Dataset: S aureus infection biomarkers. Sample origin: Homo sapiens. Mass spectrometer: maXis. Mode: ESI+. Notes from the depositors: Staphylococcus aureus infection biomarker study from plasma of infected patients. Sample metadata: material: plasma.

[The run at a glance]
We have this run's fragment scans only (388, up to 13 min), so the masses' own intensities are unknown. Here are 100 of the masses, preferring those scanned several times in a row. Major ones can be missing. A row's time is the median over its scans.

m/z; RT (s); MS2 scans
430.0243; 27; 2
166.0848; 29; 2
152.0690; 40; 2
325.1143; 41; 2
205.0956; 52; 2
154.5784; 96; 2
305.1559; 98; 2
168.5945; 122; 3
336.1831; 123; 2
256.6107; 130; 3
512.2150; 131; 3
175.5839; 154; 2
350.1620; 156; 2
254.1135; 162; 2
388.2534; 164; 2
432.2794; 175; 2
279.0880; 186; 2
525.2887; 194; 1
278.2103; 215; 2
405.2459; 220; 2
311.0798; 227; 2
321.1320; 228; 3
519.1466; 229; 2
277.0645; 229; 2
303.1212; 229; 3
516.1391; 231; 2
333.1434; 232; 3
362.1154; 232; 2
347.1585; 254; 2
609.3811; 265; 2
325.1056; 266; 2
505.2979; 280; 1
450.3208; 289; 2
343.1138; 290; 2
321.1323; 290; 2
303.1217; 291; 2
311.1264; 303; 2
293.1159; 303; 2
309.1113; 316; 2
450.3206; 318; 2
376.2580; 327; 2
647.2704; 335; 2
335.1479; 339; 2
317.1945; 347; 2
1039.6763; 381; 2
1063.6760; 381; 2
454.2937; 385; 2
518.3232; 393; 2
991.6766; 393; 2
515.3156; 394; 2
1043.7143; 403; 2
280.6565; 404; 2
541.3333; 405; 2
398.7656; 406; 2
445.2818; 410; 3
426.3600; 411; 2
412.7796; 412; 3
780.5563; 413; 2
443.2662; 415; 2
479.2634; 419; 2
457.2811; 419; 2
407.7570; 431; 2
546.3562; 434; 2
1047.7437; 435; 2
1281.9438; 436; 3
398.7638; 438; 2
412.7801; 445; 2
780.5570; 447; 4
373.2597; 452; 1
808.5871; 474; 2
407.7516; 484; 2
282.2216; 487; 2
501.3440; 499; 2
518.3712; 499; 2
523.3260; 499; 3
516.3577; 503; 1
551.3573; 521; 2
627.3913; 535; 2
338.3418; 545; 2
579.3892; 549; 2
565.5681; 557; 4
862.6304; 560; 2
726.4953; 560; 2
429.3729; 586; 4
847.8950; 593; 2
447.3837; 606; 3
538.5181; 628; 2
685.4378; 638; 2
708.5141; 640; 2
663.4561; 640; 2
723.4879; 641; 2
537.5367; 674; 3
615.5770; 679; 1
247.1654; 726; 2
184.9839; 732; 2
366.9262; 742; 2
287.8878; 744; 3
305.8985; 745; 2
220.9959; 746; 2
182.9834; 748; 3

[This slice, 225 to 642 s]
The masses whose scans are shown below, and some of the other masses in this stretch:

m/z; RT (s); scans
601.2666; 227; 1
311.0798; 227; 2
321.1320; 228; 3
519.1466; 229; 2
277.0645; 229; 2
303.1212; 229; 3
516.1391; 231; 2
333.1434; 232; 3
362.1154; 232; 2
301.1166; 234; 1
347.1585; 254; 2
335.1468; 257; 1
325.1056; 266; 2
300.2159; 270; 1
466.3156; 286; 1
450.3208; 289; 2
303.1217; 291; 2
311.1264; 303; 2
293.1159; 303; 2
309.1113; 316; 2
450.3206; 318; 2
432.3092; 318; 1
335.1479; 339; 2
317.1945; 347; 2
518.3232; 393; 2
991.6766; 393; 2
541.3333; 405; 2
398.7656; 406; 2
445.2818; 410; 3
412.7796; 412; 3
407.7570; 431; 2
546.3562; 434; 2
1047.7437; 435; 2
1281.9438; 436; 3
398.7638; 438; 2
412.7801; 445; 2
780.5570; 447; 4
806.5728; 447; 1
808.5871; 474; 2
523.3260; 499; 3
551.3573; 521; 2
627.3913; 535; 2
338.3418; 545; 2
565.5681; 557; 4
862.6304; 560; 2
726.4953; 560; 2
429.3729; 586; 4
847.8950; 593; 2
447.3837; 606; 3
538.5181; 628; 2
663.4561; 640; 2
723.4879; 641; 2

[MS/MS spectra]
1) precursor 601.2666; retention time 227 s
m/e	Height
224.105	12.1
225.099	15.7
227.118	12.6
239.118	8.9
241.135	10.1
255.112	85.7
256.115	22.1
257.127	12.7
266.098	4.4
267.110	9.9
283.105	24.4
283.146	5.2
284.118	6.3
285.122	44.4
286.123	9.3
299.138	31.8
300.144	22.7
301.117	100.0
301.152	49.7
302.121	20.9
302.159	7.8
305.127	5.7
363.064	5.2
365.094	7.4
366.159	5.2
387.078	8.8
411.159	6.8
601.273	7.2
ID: C33H37N4O7+; most likely C33H36N4O7 as [M+H]+. No structure assigned. Class: Tetrapyrroles and derivatives.
Fragment ions:
  302.159: C14H24NO6+
  285.122: C16H17N2O3+
  284.118: C19H14N3+
  283.105: C16H15N2O3+
  257.127: C15H17N2O2+
  255.112: C15H15N2O2+
  241.135: C8H21N2O6+
  239.118: C15H15N2O+
  227.118: C14H15N2O+
  224.105: C15H14NO+

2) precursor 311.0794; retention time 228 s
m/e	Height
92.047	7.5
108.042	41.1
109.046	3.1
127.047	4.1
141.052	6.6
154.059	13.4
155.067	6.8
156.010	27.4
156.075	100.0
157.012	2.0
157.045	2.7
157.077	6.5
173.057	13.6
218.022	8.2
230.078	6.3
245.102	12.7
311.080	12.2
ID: [M+H]+ of C12H14N4O4S, probably Sulfadimethoxine, COc1cc(NS(=O)(=O)c2ccc(N)cc2)nc(OC)n1.
Fragment ions:
  311.080: C12H15N4O4S+ (precursor)
  245.102: C12H13N4O2+ loss of H2O2S
  218.022: C6H8N3O4S+ (piece *S(=O)(=O)Nc1cc(OC)nc(OC)n1)
  156.075: C6H10N3O2+ (piece *Nc1cc(OC)nc(OC)n1)
  156.010: C6H6NO2S+ (piece *S(=O)(=O)c1ccc(N)cc1)
  154.059: C6H8N3O2+ (piece *Nc1cc(OC)nc(OC)n1)
  127.047: C5H7N2O2+ loss of C7H8N2O2S
Ranked candidates for C12H14N4O4S [M+H]+:
  Sulfadimethoxine, COc1cc(NS(=O)(=O)c2ccc(N)cc2)nc(OC)n1 0.78
  sulphamoprine, COc1cc(OC)nc(NS(=O)(=O)c2ccc(N)cc2)n1 0.09
  Sulfadoxine, COc1ncnc(NS(=O)(=O)c2ccc(N)cc2)c1OC 0.05
  something else 0.08

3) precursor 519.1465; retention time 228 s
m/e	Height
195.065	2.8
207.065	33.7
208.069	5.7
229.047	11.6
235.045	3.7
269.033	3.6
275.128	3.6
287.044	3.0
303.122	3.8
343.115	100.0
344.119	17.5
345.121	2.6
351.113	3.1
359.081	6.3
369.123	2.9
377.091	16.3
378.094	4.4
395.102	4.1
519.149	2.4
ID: Likely mycophenolic acid acyl glucuronide, COc1c(C)c2c(c(O)c1CC=C(C)CCC(=O)OC1OC(C(=O)O)C(O)C(O)C1O)C(=O)OC2 or a close isomer (C23H28O12, [M+Na]+).
Fragment ions:
  519.149: C23H28NaO12+ (precursor)
  207.065: C11H11O4+

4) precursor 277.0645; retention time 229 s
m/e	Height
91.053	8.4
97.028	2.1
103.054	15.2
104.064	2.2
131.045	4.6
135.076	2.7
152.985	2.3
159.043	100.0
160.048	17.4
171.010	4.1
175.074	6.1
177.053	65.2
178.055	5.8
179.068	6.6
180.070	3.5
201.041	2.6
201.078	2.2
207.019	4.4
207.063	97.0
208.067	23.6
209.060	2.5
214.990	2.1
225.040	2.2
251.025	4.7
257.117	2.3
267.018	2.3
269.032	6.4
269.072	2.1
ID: Likely metal adduct ion.

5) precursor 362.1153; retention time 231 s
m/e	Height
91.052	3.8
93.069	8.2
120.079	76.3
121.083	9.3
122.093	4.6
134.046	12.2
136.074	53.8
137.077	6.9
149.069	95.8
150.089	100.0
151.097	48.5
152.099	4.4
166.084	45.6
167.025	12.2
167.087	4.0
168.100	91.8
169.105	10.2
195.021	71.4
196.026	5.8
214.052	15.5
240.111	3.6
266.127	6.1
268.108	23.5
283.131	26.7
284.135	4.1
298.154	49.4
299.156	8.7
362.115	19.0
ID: Level 3: C17H19N3O4S | [M+H]+ | Omeprazole sulfone or isomer | c1(OC)c(C)cnc(CS(=O)(=O)c2nc3cc(OC)ccc3[nH]2)c1C. Belongs to Organoheterocyclic compounds / Benzimidazoles.
Fragment ions:
  362.115: C17H20N3O4S+ (precursor)
  298.154: C17H20N3O2+ loss of O2S
  214.052: C9H12NO3S+ loss of C8H8N2O
  168.100: C9H14NO2+ loss of C8H6N2O2S
  166.084: C9H12NO2+ loss of C8H8N2O2S
  150.089: C9H12NO+
  149.069: C8H9N2O+
  136.074: C8H10NO+
  122.093: C3H12N3O2+
  120.079: C8H10N+
  93.069: C7H9+
  91.052: C7H7+

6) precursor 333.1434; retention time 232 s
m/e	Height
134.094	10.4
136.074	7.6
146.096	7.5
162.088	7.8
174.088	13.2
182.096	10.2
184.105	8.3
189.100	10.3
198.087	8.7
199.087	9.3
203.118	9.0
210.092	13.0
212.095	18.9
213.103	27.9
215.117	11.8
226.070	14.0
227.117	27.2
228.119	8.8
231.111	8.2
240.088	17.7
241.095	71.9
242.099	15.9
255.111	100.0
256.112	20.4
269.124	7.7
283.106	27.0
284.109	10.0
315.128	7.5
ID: Ion formula probably C17H21N2O5+.
Fragment ions:
  315.128: C17H19N2O4+ loss of H2O
  283.106: C16H15N2O3+
  255.111: C15H15N2O2+ loss of C2H6O3
  241.095: C14H13N2O2+ loss of C3H8O3
  231.111: C13H15N2O2+ loss of C4H6O3
  227.117: C14H15N2O+ loss of C3H6O4
  226.070: C10H12NO5+ loss of C7H9N
  215.117: C13H15N2O+ loss of C4H6O4
  213.103: C13H13N2O+ loss of C4H8O4
  210.092: C14H12NO+ loss of C3H9NO4
  203.118: C12H15N2O+ loss of C5H6O4
  199.087: C12H11N2O+ loss of C5H10O4
  189.100: C11H13N2O+ loss of C6H8O4
  182.096: C13H12N+ loss of C4H9NO5
  146.096: C10H12N+ loss of C7H9NO5
  136.074: C8H10NO+ loss of C9H11NO4

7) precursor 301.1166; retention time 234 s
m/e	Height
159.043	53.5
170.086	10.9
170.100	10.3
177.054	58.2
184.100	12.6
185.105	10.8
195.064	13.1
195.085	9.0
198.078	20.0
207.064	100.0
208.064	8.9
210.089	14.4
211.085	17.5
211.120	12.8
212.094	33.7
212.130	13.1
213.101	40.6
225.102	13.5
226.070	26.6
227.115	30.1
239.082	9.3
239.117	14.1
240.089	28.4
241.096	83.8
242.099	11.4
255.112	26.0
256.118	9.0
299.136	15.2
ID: The ion is C16H17N2O4+.
Fragment ions:
  255.112: C15H15N2O2+ loss of CH2O2
  241.096: C14H13N2O2+ loss of C2H4O2
  239.117: C15H15N2O+ loss of CH2O3
  239.082: C14H11N2O2+ loss of C2H6O2
  227.115: C14H15N2O+ loss of C2H2O3
  225.102: C14H13N2O+ loss of C2H4O3
  213.101: C13H13N2O+ loss of C3H4O3
  211.120: C14H15N2+ loss of C2H2O4
  211.085: C13H11N2O+ loss of C3H6O3
  210.089: C14H12NO+ loss of C2H5NO3
  207.064: C11H11O4+ loss of C5H6N2
  195.064: C10H11O4+ loss of C6H6N2
  185.105: C12H13N2+ loss of C4H4O4
  177.054: C10H9O3+ loss of C6H8N2O
  159.043: C10H7O2+ loss of C6H10N2O2

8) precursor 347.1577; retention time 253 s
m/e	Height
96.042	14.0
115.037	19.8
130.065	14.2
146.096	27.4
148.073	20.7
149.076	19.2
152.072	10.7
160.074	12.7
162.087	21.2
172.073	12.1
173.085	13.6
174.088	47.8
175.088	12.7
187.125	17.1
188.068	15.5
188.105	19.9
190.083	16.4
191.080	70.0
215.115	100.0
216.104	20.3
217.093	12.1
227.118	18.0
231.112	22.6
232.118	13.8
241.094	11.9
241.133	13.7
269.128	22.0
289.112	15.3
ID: The ion is C18H23N2O5+.
Fragment ions:
  269.128: C16H17N2O2+ loss of C2H6O3
  241.133: C15H17N2O+ loss of C3H6O4
  241.094: C14H13N2O2+ loss of C4H10O3
  232.118: C10H18NO5+ loss of C8H5N
  231.112: C13H15N2O2+ loss of C5H8O3
  227.118: C14H15N2O+ loss of C4H8O4
  215.115: C13H15N2O+ loss of C5H8O4
  191.080: C10H11N2O2+ loss of C8H12O3
  190.083: C11H12NO2+ loss of C7H11NO3
  188.105: C12H14NO+ loss of C6H9NO4
  188.068: C11H10NO2+ loss of C7H13NO3
  174.088: C11H12NO+ loss of C7H11NO4
  172.073: C11H10NO+ loss of C7H13NO4
  160.074: C10H10NO+ loss of C8H13NO4
  148.073: C9H10NO+ loss of C9H13NO4
  146.096: C10H12N+
  130.065: C9H8N+
  115.037: C5H7O3+
  96.042: C5H6NO+

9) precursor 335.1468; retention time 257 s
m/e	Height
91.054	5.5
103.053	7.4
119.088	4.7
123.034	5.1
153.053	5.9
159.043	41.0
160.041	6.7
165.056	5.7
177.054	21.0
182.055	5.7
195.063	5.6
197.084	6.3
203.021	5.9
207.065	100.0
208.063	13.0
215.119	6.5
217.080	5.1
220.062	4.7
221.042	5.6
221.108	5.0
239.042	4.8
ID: Likely COC(=O)CCC(C)=CCc1c(O)c2c(c(C)c1OC)COC2=O or a close isomer (C18H22O6, [M+H]+). Class: Isocoumarans.
Fragment ions:
  221.042: C11H9O5+ loss of C7H14O
  207.065: C11H11O4+ loss of C7H12O2
  195.063: C10H11O4+ loss of C8H12O2
  177.054: C10H9O3+ loss of C8H14O3
  159.043: C10H7O2+ loss of C8H16O4
  153.053: C8H9O3+ loss of C10H14O3
  103.053: C8H7+
  91.054: C7H7+
Ranked candidates for C18H22O6 [M+H]+:
  COC(=O)CCC(C)=CCc1c(O)c2c(c(C)c1OC)COC2=O 0.13
  COc1c(C)c2c(c(O)c1CC=C(C)CC(C)C(=O)O)C(=O)OC2 0.06
  COc1c(C)c2c(c(OC)c1CC=C(C)CCC(=O)O)C(=O)OC2 0.04
  COc1c(C)c2c(c(O)c1CC=C(C)C(C)CC(=O)O)C(=O)OC2 0.04
  something else 0.73

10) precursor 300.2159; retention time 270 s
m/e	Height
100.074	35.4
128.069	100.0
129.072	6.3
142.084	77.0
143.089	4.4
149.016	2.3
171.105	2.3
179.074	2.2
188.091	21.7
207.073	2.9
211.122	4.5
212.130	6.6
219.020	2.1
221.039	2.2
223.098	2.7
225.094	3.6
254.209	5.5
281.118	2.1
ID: C16H30NO4+; most likely C16H29NO4 as [M+H]+. No structure assigned. Class: Carboxylic acids and derivatives.
Fragment ions:
  254.209: C15H28NO2+ loss of CH2O2
  188.091: C8H14NO4+ loss of C8H16
  142.084: C7H12NO2+ loss of C9H18O2
  128.069: C6H10NO2+ loss of C10H20O2
  100.074: C5H10NO+
Ranked candidates for C16H29NO4 [M+H]+:
  4-(2-ethylhexoxy)-4-oxo-2-pyrrolidin-1-ylbutanoic acid, CCCCC(CC)COC(=O)CC(C(=O)O)N1CCCC1 0.22
  CCCCC(CC)COC(=O)CCN1CCCC1C(=O)O (in silico) 0.08
  something else 0.70

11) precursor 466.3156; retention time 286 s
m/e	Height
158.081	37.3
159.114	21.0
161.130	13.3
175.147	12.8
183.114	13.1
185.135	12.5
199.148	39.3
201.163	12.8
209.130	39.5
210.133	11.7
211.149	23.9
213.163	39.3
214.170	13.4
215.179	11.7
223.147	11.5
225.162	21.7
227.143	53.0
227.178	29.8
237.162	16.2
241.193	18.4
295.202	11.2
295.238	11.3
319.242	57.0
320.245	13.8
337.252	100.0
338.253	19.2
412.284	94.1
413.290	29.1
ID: [M+H]+ of glycocholic acid (C26H43NO6); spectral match. CC(CCC(=O)NCC(=O)O)C1CCC2C3C(O)CC4CC(O)CCC4(C)C3CC(O)C12C.
Fragment ions:
  412.284: C26H38NO3+ loss of 3 H2O
  241.193: C18H25+
  237.162: C18H21+
  227.178: C17H23+
  227.143: C16H19O+
  225.162: C17H21+
  223.147: C17H19+
  213.163: C16H21+
  209.130: C16H17+
  201.163: C15H21+
  199.148: C15H19+
  183.114: C14H15+
  161.130: C12H17+
  159.114: C12H15+
  158.081: C7H12NO3+ (piece *C(C)CCC(=O)NCC(=O)O)

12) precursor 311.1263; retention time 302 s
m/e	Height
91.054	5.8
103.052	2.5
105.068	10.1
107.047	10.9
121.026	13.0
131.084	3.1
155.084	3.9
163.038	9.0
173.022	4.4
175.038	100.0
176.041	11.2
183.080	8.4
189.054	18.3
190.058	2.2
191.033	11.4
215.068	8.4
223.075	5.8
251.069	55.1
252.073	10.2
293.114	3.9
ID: The ion is C19H19O4+. Class: Coumarins and derivatives.
Fragment ions:
  251.069: C16H11O3+ loss of C3H8O
  223.075: C15H11O2+ loss of C4H8O2
  215.068: C13H11O3+ loss of C6H8O
  191.033: C10H7O4+ loss of C9H12
  189.054: C11H9O3+ loss of C8H10O
  183.080: C13H11O+ loss of C6H8O3
  175.038: C10H7O3+ loss of C9H12O
  163.038: C9H7O3+ loss of C10H12O
  121.026: C7H5O2+ loss of C12H14O2
  107.047: C7H7O+
  105.068: C8H9+
  91.054: C7H7+

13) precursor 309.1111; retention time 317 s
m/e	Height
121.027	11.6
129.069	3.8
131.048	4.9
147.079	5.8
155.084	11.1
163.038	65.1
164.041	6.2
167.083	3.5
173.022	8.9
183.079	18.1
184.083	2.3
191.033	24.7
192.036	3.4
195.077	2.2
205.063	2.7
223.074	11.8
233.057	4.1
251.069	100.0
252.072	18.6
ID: C19H17O4+; most likely C19H16O4 as [M+H]+. No structure assigned.
Fragment ions:
  251.069: C16H11O3+ loss of C3H6O
  233.057: C16H9O2+ loss of C3H8O2
  223.074: C15H11O2+ loss of C4H6O2
  191.033: C10H7O4+ loss of C9H10
  183.079: C13H11O+ loss of C6H6O3
  163.038: C9H7O3+ loss of C10H10O
  155.084: C12H11+ loss of C7H6O4
  147.079: C10H11O+ loss of C9H6O3
  131.048: C9H7O+ loss of C10H10O3
  121.027: C7H5O2+ loss of C12H12O2

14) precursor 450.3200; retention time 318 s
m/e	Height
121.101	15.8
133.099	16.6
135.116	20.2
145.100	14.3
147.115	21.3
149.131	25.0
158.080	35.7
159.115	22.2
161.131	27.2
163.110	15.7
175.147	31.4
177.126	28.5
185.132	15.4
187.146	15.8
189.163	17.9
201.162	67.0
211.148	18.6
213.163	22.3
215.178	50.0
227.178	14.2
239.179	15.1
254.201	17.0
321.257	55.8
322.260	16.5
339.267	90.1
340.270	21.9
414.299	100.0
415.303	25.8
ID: [M+H]+ of C26H43NO5, probably Glycoursodeoxycholic acid, CC(CCC(=O)NCC(=O)O)C1CCC2C3C(O)CC4CC(O)CCC4(C)C3CCC12C. Class: Steroids and steroid derivatives.
Fragment ions:
  414.299: C26H40NO3+ loss of 2 H2O
  339.267: C24H35O+
  321.257: C24H33+
  239.179: C18H23+
  227.178: C17H23+
  215.178: C16H23+
  213.163: C16H21+
  211.148: C16H19+
  201.162: C15H21+
  189.163: C14H21+
  187.146: C14H19+
  185.132: C14H17+
  177.126: C12H17O+
  175.147: C13H19+
  163.110: C11H15O+
  161.131: C12H17+
  159.115: C12H15+
  158.080: C7H12NO3+ (piece *C(C)CCC(=O)NCC(=O)O)
  149.131: C11H17+
  147.115: C11H15+
  145.100: C11H13+
  135.116: C10H15+
  133.099: C10H13+
  121.101: C9H13+
Ranked candidates for C26H43NO5 [M+H]+:
  Glycoursodeoxycholic acid, CC(CCC(=O)NCC(=O)O)C1CCC2C3C(O)CC4CC(O)CCC4(C)C3CCC12C 0.84
  glycodeoxycholic acid, CC(CCC(=O)NCC(=O)O)C1CCC2C3CCC4CC(O)CCC4(C)C3CC(O)C12C 0.03
  something else 0.13

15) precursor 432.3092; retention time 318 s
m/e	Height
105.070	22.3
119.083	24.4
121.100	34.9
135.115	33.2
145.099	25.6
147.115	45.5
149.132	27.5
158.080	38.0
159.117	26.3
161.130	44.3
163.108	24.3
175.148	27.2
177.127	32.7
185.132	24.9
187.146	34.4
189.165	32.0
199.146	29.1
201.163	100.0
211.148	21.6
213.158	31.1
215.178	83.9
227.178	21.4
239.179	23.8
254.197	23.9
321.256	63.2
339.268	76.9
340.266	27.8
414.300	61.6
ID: Comes out with scan 14, and the two masses fit one molecule, C26H43NO5, as [M+H]+ there and [M+H-H2O]+ here. The ion is then C26H42NO4+.
Fragment ions:
  414.300: C26H40NO3+ loss of H2O
  339.268: C24H35O+ loss of C2H7NO3
  321.256: C24H33+
  239.179: C18H23+ loss of C8H19NO4
  227.178: C17H23+
  215.178: C16H23+
  211.148: C16H19+
  201.163: C15H21+
  199.146: C15H19+
  189.165: C14H21+
  187.146: C14H19+
  185.132: C14H17+
  177.127: C12H17O+
  175.148: C13H19+
  161.130: C12H17+
  159.117: C12H15+
  158.080: C7H12NO3+
  149.132: C11H17+
  147.115: C11H15+
  145.099: C11H13+
  135.115: C10H15+
  121.100: C9H13+
  105.070: C8H9+

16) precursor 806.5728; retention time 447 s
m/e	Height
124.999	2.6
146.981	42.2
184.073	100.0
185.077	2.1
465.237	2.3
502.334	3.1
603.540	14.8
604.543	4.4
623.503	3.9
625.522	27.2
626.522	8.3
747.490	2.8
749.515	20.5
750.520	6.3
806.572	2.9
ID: C46H81NO8P+; most likely C46H80NO8P as [M+H]+. No structure assigned. Class: Glycerophospholipids.
Fragment ions:
  806.572: C46H81NO8P+ (precursor)
  749.515: C43H74O8P+ loss of C3H7N
  146.981: C4H4O4P+

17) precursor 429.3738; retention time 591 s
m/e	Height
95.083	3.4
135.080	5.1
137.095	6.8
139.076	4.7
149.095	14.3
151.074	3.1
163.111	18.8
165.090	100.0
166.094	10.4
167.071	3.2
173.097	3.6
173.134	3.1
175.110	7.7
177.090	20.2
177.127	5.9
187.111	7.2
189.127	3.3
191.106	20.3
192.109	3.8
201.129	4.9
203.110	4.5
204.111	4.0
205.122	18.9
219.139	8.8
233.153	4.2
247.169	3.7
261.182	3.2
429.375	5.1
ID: The ion is C29H49O2+. Class: Prenol lipids.
Fragment ions:
  233.153: C15H21O2+ loss of C14H28
  219.139: C14H19O2+
  205.122: C13H17O2+
  191.106: C12H15O2+
  187.111: C13H15O+
  177.127: C12H17O+
  177.090: C11H13O2+
  175.110: C12H15O+
  165.090: C10H13O2+
  163.111: C11H15O+
  149.095: C10H13O+
  139.076: C8H11O2+
  137.095: C9H13O+
  135.080: C9H11O+
Ranked candidates:
  Cc1c(C)c2c(c(C)c1O)C=CC(C)(CCCC(C)CCCC(C)CCCC(C)C)O2 as [M+H]+ 0.12
  Tocopherylquinone, CC1=C(C)C(=O)C(CCC(C)(O)CCCC(C)CCCC(C)CCCC(C)C)=C(C)C1=O as [M+H-H2O]+ 0.09
  Cc1c(C)c2c(c(C)c1O)CCC(C)(CCCC(C)CCCC(C)CCCC(C)(C)O)O2 as [M+H-H2O]+ 0.04
  13-hydroxy-alpha-tocopherol, Cc1c(C)c2c(c(C)c1O)CCC(C)(CCCC(C)CCCC(C)CCCC(C)CO)O2 as [M+H-H2O]+ 0.03
  something else 0.72

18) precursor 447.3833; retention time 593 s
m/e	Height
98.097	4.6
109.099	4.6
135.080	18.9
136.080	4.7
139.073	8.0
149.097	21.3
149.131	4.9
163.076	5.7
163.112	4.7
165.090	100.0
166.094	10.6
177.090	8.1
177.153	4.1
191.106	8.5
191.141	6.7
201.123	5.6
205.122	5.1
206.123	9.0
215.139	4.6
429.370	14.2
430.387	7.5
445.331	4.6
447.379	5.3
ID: The ion is C29H51O3+. Class: Prenol lipids.
Fragment ions:
  447.379: C29H51O3+ (precursor)
  429.370: C29H49O2+ loss of H2O
  215.139: C15H19O+
  205.122: C13H17O2+
  191.141: C13H19O+
  191.106: C12H15O2+
  177.090: C11H13O2+
  165.090: C10H13O2+
  163.112: C11H15O+
  149.131: C11H17+
  149.097: C10H13O+
  139.073: C8H11O2+
  135.080: C9H11O+
  109.099: C8H13+

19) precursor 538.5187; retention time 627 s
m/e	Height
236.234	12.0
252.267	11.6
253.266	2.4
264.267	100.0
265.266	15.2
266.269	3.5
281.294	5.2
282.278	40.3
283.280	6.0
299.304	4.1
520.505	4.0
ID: Level 3: Cer 18:1;O2/16:0 | C34H67NO3 | [M+H]+.
Fragment ions:
  520.505: C34H66NO2+ loss of H2O
  282.278: C18H36NO+
  264.267: C18H34N+
  252.267: C17H34N+
  236.234: C16H30N+

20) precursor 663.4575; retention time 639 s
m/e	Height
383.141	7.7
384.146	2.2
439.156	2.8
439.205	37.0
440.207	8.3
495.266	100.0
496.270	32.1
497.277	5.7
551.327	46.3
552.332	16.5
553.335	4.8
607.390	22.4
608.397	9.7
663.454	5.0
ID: [M+H]+ of Tris(2,4-di-tert-butylphenyl)phosphate (C42H63O4P); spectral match. CC(C)(C)c1ccc(OP(=O)(Oc2ccc(C(C)(C)C)cc2C(C)(C)C)Oc2ccc(C(C)(C)C)cc2C(C)(C)C)c(C(C)(C)C)c1 No standard was run, so an isomer is possible.
Fragment ions:
  663.454: C42H64O4P+ (precursor)
  607.390: C38H56O4P+ loss of C4H8
  551.327: C34H48O4P+ loss of C8H16
  497.277: C30H42O4P+ loss of C12H22
  495.266: C30H40O4P+ loss of C12H24
  439.205: C26H32O4P+
  383.141: C22H24O4P+

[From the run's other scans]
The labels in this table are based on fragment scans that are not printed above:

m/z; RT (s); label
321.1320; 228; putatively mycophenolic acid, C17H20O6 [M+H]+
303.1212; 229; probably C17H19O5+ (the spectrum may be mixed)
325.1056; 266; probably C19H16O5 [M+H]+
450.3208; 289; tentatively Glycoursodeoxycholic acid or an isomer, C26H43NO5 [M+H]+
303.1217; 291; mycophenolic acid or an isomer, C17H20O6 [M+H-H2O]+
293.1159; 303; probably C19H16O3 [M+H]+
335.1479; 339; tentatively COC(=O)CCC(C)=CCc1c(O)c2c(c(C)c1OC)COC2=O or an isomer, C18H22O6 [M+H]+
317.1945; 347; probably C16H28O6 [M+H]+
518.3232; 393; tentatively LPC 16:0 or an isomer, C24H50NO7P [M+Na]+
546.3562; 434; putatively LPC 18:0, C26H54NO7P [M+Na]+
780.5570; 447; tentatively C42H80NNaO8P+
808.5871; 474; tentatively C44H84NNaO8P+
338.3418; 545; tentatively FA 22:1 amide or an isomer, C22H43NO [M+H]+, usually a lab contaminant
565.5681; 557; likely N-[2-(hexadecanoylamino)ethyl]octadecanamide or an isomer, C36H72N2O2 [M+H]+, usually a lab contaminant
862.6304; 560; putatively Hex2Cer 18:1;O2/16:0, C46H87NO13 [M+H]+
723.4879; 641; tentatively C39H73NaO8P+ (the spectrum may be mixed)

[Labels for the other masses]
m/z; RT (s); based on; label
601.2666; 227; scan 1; probably C33H36N4O7 [M+H]+
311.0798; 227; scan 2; likely Sulfadimethoxine, C12H14N4O4S [M+H]+, often an added standard
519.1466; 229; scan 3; likely mycophenolic acid acyl glucuronide or an isomer, C23H28O12 [M+Na]+
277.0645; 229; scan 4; probably a metal adduct ion
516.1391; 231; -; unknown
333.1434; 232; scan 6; tentatively C17H21N2O5+
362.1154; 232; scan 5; tentatively Omeprazole sulfone or an isomer, C17H19N3O4S [M+H]+
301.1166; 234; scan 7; C16H17N2O4+
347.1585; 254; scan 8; C18H23N2O5+
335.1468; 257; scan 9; likely COC(=O)CCC(C)=CCc1c(O)c2c(c(C)c1OC)COC2=O or an isomer, C18H22O6 [M+H]+
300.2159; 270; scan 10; probably C16H29NO4 [M+H]+
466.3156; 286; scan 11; putatively glycocholic acid, C26H43NO6 [M+H]+
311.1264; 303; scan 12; C19H19O4+
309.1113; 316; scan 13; probably C19H16O4 [M+H]+
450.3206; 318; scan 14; likely Glycoursodeoxycholic acid, C26H43NO5 [M+H]+
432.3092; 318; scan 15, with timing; probably [M+H-H2O]+ of the molecule that gives 450.3206 (likely Glycoursodeoxycholic acid)
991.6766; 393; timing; probably [2M+H]+ of the molecule that gives 518.3232 (tentatively LPC 16:0 or an isomer)
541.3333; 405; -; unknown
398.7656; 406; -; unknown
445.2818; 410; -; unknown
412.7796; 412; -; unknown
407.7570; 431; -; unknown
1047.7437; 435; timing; probably [2M+H]+ of the molecule that gives 546.3562 (putatively LPC 18:0)
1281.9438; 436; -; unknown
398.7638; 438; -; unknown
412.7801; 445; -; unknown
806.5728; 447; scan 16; probably C46H80NO8P [M+H]+
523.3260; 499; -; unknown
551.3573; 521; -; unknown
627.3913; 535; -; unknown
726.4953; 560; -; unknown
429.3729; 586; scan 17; C29H49O2+
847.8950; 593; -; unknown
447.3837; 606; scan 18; C29H51O3+
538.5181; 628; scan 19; Cer 18:1;O2/16:0, C34H67NO3 [M+H]+
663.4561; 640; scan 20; putatively Tris(2,4-di-tert-butylphenyl)phosphate, C42H63O4P [M+H]+, usually a lab contaminant

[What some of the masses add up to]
- At 318 s, 2 masses probably come from one molecule, likely Glycoursodeoxycholic acid (C26H43NO5): 450.3206 [M+H]+ and 432.3092 [M+H-H2O]+.
- At 393 s, 2 masses probably come from one molecule, tentatively LPC 16:0 or an isomer (C24H50NO7P): 518.3232 [M+Na]+ and 991.6766 [2M+H]+.
- At 434 s, 2 masses probably come from one molecule, putatively LPC 18:0 (C26H54NO7P): 546.3562 [M+Na]+ and 1047.7437 [2M+H]+.